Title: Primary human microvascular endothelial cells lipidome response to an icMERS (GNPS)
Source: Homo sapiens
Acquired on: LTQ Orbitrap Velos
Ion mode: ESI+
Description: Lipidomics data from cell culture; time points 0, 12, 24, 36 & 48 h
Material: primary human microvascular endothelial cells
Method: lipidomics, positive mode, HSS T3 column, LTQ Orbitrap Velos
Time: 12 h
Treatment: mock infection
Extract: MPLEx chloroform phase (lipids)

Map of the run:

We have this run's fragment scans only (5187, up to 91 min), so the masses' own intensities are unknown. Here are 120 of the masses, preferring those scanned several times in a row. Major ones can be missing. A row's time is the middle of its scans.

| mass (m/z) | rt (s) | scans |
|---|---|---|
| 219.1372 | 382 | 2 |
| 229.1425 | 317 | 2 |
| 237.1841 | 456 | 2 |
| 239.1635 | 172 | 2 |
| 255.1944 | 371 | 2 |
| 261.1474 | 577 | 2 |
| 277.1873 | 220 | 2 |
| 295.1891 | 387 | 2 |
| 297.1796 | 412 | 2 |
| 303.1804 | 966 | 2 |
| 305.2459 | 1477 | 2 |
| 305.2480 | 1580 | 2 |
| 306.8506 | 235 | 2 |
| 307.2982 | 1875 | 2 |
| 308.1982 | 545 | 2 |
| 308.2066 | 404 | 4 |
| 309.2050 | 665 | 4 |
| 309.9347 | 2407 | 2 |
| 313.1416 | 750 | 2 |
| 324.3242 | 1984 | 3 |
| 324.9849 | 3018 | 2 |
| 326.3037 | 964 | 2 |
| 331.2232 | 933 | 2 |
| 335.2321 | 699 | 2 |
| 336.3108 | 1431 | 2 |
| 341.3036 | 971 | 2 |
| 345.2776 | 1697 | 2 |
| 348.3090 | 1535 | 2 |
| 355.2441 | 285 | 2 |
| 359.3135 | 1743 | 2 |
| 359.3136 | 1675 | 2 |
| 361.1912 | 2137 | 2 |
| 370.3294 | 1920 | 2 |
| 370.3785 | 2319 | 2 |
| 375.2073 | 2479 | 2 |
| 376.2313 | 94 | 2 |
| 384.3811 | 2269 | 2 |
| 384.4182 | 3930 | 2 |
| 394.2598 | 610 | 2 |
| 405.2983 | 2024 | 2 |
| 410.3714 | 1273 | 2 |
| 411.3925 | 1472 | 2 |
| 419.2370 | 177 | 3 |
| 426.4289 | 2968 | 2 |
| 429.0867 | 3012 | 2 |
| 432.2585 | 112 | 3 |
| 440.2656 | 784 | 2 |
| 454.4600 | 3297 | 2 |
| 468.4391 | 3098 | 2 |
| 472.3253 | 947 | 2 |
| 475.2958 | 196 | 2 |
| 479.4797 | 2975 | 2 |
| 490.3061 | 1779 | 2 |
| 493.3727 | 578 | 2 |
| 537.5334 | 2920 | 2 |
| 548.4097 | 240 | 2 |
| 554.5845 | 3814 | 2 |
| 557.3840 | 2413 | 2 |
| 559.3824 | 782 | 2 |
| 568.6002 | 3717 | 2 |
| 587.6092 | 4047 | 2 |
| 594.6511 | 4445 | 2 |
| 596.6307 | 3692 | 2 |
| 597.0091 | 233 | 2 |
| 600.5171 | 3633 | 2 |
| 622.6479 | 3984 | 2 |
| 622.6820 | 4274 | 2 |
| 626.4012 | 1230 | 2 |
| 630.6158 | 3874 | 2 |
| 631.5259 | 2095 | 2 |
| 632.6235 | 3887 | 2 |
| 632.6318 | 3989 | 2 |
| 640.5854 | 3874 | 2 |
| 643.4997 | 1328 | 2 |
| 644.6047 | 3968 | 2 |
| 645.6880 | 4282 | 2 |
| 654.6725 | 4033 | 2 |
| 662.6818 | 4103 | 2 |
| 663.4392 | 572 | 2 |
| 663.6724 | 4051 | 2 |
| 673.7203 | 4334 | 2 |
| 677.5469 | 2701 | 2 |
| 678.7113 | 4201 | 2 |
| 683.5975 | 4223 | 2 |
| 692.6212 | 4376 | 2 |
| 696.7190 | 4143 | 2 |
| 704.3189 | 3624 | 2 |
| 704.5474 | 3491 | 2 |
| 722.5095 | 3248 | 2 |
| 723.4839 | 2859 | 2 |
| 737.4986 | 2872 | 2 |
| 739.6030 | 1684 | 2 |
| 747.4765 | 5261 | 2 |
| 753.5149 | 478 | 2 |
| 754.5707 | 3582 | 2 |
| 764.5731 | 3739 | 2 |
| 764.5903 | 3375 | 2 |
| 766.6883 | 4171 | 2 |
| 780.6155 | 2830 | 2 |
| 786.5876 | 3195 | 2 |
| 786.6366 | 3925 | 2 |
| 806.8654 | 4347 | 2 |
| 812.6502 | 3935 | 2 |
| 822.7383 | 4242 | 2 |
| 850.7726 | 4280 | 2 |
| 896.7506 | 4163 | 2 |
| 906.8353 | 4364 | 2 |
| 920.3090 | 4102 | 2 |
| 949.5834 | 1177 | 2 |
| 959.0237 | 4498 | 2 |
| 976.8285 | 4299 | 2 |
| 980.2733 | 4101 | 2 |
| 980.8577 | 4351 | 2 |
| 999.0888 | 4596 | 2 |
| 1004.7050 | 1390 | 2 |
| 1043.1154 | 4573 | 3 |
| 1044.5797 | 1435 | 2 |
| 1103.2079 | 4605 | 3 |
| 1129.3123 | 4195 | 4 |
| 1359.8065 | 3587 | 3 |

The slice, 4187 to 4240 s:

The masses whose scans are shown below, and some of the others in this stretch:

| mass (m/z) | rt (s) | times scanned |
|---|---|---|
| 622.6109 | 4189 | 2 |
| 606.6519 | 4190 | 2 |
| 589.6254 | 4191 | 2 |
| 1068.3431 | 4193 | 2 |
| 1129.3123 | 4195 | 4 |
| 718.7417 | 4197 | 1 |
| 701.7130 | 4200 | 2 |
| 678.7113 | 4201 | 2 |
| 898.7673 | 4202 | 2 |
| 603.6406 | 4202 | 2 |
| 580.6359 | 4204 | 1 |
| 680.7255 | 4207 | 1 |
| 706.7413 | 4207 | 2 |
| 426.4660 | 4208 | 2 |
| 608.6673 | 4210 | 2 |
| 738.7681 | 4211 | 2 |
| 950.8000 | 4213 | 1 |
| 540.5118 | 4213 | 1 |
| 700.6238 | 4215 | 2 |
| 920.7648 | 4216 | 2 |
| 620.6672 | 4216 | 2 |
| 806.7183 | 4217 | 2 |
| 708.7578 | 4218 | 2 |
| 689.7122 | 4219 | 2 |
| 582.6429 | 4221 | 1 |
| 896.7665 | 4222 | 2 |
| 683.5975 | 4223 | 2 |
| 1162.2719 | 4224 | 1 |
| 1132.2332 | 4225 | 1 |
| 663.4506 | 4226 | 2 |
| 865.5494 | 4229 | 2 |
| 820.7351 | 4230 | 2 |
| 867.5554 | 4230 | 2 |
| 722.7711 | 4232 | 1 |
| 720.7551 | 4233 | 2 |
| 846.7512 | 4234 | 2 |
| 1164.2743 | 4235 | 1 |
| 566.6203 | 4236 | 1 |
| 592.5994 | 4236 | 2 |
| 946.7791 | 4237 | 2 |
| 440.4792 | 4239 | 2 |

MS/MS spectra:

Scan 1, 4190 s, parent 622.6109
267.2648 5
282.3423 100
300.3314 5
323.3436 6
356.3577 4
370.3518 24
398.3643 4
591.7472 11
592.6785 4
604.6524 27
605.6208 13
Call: Best ion formula, uncertain: C40H80NO3+. This scan alone may not settle the call.

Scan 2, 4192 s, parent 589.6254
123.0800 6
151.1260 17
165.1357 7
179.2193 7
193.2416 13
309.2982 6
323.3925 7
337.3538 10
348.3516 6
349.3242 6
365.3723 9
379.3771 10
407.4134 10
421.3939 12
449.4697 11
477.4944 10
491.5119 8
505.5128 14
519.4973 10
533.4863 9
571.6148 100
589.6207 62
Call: Mass differences fit H2O to 571.6148. Tentative formulas, best first: C41H81O+ 0.52. If right, neutral C41H80O, [M+H]+. Assuming C41H81O+: assigned ions: 571.6148 C41H79+, 449.4697 C31H61O+.

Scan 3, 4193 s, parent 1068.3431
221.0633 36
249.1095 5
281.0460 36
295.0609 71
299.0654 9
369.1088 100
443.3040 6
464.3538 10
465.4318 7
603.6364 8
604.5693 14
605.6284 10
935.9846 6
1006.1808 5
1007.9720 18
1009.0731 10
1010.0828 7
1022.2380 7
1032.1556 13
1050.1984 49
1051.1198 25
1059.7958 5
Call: Likely siloxane background ion. This scan alone may not settle the call.

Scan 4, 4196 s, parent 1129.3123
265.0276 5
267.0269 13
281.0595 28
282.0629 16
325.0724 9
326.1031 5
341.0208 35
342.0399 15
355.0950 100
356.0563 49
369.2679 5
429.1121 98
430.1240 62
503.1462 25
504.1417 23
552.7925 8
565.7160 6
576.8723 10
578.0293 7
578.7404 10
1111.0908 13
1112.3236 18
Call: Likely siloxane background ion. This scan alone may not settle the call.

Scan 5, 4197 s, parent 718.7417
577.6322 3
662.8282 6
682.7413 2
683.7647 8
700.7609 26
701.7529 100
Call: Best ion formula, uncertain: C48H96NO2+. This scan alone may not settle the call. Some main peaks are unassigned, so the spectrum may be mixed.

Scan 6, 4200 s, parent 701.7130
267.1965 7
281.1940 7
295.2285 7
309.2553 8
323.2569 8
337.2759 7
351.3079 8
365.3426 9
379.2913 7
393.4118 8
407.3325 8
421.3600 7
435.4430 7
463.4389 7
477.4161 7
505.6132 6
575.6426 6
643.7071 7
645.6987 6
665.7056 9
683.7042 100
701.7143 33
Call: Best ion formula, uncertain: C48H93O2+.
Assigned peaks:
643.7071 C46H91+ (loss of C2H2O2)
683.7042 C48H91O+ (loss of H2O)
701.7143 precursor

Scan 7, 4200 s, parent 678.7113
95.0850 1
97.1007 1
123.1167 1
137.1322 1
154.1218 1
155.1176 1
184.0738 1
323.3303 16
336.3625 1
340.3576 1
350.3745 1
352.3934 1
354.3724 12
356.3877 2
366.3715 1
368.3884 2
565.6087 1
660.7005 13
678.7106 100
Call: The ion is C45H92NO2+.
Assigned peaks:
95.0850 C7H11+
97.1007 C7H13+
323.3303 C22H43O+
336.3625 C23H46N+
340.3576 C22H46NO+
352.3934 C24H50N+
354.3724 C23H48NO+
356.3877 C23H50NO+
366.3715 C24H48NO+
368.3884 C24H50NO+
660.7005 C45H90NO+ (loss of H2O)
678.7106 precursor

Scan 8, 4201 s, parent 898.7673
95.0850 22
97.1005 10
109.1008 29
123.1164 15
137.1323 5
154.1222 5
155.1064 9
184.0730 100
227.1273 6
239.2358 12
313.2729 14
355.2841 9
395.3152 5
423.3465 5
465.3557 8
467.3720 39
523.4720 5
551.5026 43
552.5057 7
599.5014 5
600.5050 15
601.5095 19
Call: Low-mass fragments fit 155.1064 C9H15O2+, 154.1222 C9H16NO+, 137.1323 C10H17+, 123.1164 C9H15+, 109.1008 C8H13+, 97.1005 C7H13+, 95.0850 C7H11+.

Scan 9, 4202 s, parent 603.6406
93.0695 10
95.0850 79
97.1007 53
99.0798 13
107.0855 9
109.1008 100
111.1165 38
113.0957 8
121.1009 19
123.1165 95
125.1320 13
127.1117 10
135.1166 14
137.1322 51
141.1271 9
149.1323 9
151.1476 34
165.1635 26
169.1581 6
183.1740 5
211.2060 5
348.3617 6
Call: Best ion formula, uncertain: C42H83O+.
Assigned peaks:
93.0695 C7H9+
95.0850 C7H11+
97.1007 C7H13+
99.0798 C6H11O+
107.0855 C8H11+
109.1008 C8H13+
111.1165 C8H15+
113.0957 C7H13O+
121.1009 C9H13+
123.1165 C9H15+
125.1320 C9H17+
127.1117 C8H15O+
135.1166 C10H15+
137.1322 C10H17+
141.1271 C9H17O+
149.1323 C11H17+
151.1476 C11H19+
165.1635 C12H21+
169.1581 C11H21O+
183.1740 C12H23O+
211.2060 C14H27O+

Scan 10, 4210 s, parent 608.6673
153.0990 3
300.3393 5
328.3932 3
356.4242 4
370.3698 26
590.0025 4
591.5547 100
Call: Best ion formula, uncertain: C41H86NO+. This scan alone may not settle the call. Some main peaks are unassigned, so the spectrum may be mixed.

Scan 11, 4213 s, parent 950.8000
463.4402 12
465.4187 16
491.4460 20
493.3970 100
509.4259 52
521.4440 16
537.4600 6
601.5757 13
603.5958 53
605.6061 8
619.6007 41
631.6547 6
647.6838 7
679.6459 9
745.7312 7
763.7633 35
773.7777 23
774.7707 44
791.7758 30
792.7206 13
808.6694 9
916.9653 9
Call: Best ion formula, uncertain: C57H108NO9+. This scan alone may not settle the call.
Assigned peaks:
491.4460 C32H59O3+
601.5757 C37H77O5+
619.6007 C41H79O3+
763.7633 C54H99O+ (loss of C3H9NO8)
773.7777 C55H99N+•
774.7707 C51H100NO3+ (loss of C6H8O6)

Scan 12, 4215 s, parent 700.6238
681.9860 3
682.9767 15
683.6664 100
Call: Best ion formula, uncertain: C42H86NO4S+. This scan alone may not settle the call. Some main peaks are unassigned, so the spectrum may be mixed.

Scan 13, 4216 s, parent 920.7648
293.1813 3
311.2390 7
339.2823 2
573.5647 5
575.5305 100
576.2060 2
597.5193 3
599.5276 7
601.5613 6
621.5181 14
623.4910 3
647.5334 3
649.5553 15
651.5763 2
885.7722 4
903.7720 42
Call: Best ion formula, uncertain: C59H102NO6+.

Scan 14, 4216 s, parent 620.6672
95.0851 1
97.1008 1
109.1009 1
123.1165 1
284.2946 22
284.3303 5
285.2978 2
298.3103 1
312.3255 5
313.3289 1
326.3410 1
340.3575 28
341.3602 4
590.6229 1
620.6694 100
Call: Best ion formula, uncertain: C42H86NO+.
Assigned peaks:
284.2946 C18H38NO+
284.3303 C19H42N+
312.3255 C20H42NO+
340.3575 C22H46NO+
620.6694 precursor

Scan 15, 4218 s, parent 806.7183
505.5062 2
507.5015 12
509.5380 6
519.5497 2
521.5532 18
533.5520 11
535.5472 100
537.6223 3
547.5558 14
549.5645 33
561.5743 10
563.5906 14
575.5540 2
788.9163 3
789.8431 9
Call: The ion is C50H96NO6+. This scan alone may not settle the call.

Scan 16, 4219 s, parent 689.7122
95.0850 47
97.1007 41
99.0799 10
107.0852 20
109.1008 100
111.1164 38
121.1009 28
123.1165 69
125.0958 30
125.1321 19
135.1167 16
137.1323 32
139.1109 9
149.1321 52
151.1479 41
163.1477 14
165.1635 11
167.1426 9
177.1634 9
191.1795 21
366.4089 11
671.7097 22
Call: Tentative formulas, best first: C47H93O2+ 0.70. If right, neutral C47H92O2, [M+H]+. Assuming C47H93O2+: assigned product ions: 191.1795 C14H23+, 177.1634 C13H21+, 167.1426 C11H19O+, 165.1635 C12H21+, 163.1477 C12H19+, 151.1479 C11H19+, 149.1321 C11H17+, 139.1109 C9H15O+, 137.1323 C10H17+, 135.1167 C10H15+, 125.1321 C9H17+, 125.0958 C8H13O+, 123.1165 C9H15+, 121.1009 C9H13+, 111.1164 C8H15+, 109.1008 C8H13+, 107.0852 C8H11+, 99.0799 C6H11O+, 97.1007 C7H13+, 95.0850 C7H11+.

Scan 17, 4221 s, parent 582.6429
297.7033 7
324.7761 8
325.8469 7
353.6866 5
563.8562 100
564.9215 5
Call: Likely inorganic or metal-containing ion.

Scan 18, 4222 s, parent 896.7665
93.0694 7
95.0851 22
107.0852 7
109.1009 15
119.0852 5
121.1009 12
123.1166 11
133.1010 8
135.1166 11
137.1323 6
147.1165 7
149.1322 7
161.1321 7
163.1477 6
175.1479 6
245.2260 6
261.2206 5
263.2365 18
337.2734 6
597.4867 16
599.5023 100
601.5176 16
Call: Level 3: TG 54:6 | C57H98O6 | [M+NH4]+. Sum composition; the individual chains are not resolved.
Assigned peaks:
93.0694 C7H9+
95.0851 C7H11+
107.0852 C8H11+
109.1009 C8H13+
119.0852 C9H11+
121.1009 C9H13+
123.1166 C9H15+
133.1010 C10H13+
135.1166 C10H15+
137.1323 C10H17+
147.1165 C11H15+
149.1322 C11H17+
161.1321 C12H17+
163.1477 C12H19+
175.1479 C13H19+
245.2260 C18H29+
261.2206 C18H29O+
263.2365 C18H31O+
337.2734 C21H37O3+
597.4867 C39H65O4+
599.5023 C39H67O4+
601.5176 C39H69O4+

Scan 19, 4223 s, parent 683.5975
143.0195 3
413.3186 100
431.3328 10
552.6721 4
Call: Best ion formula, uncertain: C42H83O4S+. This scan alone may not settle the call. Some main peaks are unassigned, so the spectrum may be mixed.

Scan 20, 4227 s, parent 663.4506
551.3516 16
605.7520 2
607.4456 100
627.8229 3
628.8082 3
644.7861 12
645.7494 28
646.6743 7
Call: The ion is C42H64O4P+. This scan alone may not settle the call. Some main peaks are unassigned, so the spectrum may be mixed.

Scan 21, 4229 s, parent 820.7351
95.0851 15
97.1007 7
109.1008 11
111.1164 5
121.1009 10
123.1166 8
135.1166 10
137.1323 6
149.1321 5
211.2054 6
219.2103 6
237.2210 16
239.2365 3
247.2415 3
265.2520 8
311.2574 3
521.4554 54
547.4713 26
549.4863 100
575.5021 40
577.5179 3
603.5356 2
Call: Level 3: TG 48:2 | C51H94O6 | [M+NH4]+.
Assigned peaks:
95.0851 C7H11+
97.1007 C7H13+
109.1008 C8H13+
111.1164 C8H15+
121.1009 C9H13+
123.1166 C9H15+
135.1166 C10H15+
137.1323 C10H17+
149.1321 C11H17+
211.2054 C14H27O+
219.2103 C16H27+
237.2210 C16H29O+
265.2520 C18H33O+
521.4554 C33H61O4+
547.4713 C35H63O4+
549.4863 C35H65O4+
575.5021 C37H67O4+

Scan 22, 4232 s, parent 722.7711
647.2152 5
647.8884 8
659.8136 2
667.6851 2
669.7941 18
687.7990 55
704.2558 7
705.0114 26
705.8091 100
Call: Best ion formula, uncertain: C48H100NO2+. This scan alone may not settle the call. Some main peaks are unassigned, so the spectrum may be mixed.

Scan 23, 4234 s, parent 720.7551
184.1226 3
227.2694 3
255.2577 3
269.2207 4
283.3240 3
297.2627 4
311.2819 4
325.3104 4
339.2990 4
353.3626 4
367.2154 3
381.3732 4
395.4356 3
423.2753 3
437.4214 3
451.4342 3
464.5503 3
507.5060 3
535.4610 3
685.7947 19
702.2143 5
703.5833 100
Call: Best ion formula, uncertain: C48H98NO2+. This scan alone may not settle the call. Some main peaks are unassigned, so the spectrum may be mixed.

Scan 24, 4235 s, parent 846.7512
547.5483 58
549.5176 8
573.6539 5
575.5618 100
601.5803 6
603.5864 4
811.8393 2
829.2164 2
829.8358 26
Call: Best ion formula, uncertain: C53H100NO6+. This scan alone may not settle the call.

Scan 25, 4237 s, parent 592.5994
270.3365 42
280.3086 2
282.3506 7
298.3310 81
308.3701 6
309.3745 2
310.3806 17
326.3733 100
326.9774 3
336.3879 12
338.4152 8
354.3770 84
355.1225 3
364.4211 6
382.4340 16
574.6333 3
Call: Best ion formula, uncertain: C39H78NO2+. This scan alone may not settle the call. Some main peaks are unassigned, so the spectrum may be mixed.

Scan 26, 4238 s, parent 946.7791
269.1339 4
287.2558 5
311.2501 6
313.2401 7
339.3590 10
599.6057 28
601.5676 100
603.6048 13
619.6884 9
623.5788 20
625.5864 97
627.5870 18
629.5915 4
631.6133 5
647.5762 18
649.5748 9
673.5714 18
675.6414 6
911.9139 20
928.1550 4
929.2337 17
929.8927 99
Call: Best ion formula, uncertain: C61H104NO6+.

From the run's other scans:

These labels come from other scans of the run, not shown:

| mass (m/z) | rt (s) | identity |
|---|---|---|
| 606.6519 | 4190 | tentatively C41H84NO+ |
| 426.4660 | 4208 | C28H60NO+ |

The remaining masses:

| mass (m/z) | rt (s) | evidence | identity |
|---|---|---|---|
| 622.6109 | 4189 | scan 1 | tentatively C40H80NO3+ |
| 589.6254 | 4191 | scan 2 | unlabelled |
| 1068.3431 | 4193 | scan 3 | probably a siloxane background ion |
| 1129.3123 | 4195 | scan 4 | probably a siloxane background ion |
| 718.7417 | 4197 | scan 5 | tentatively C48H96NO2+ (the spectrum may be mixed) |
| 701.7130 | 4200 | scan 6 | tentatively C48H93O2+ |
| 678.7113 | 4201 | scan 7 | C45H92NO2+ |
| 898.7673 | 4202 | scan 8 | unlabelled |
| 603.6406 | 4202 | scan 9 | tentatively C42H83O+ |
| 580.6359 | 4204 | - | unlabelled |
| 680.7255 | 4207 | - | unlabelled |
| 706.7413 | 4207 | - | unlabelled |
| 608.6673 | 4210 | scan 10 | tentatively C41H86NO+ (the spectrum may be mixed) |
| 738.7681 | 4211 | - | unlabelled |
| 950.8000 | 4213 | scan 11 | tentatively C57H108NO9+ |
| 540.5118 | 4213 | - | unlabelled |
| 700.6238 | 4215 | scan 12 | tentatively C42H86NO4S+ (the spectrum may be mixed) |
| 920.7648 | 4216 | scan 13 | tentatively C59H102NO6+ |
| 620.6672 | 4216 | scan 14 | tentatively C42H86NO+ |
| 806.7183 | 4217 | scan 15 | probably C50H96NO6+ |
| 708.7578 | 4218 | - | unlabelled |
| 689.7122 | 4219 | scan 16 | unlabelled |
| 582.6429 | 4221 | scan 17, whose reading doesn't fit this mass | unlabelled |
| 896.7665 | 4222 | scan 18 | TG 54:6, C57H98O6 [M+NH4]+ |
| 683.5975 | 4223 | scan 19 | tentatively C42H83O4S+ (the spectrum may be mixed) |
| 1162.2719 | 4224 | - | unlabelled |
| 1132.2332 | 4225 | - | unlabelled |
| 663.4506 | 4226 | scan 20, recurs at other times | probably C42H64O4P+ (the spectrum may be mixed) (perhaps background, or a peak's tail) |
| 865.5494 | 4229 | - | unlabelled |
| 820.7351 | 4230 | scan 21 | TG 48:2, C51H94O6 [M+NH4]+ |
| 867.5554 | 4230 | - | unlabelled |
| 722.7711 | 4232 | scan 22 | tentatively C48H100NO2+ (the spectrum may be mixed) |
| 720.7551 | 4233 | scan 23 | tentatively C48H98NO2+ (the spectrum may be mixed) |
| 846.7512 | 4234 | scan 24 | tentatively C53H100NO6+ |
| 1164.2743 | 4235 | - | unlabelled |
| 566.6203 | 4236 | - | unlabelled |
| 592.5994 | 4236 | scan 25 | tentatively C39H78NO2+ (the spectrum may be mixed) |
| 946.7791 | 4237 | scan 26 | tentatively C61H104NO6+ |
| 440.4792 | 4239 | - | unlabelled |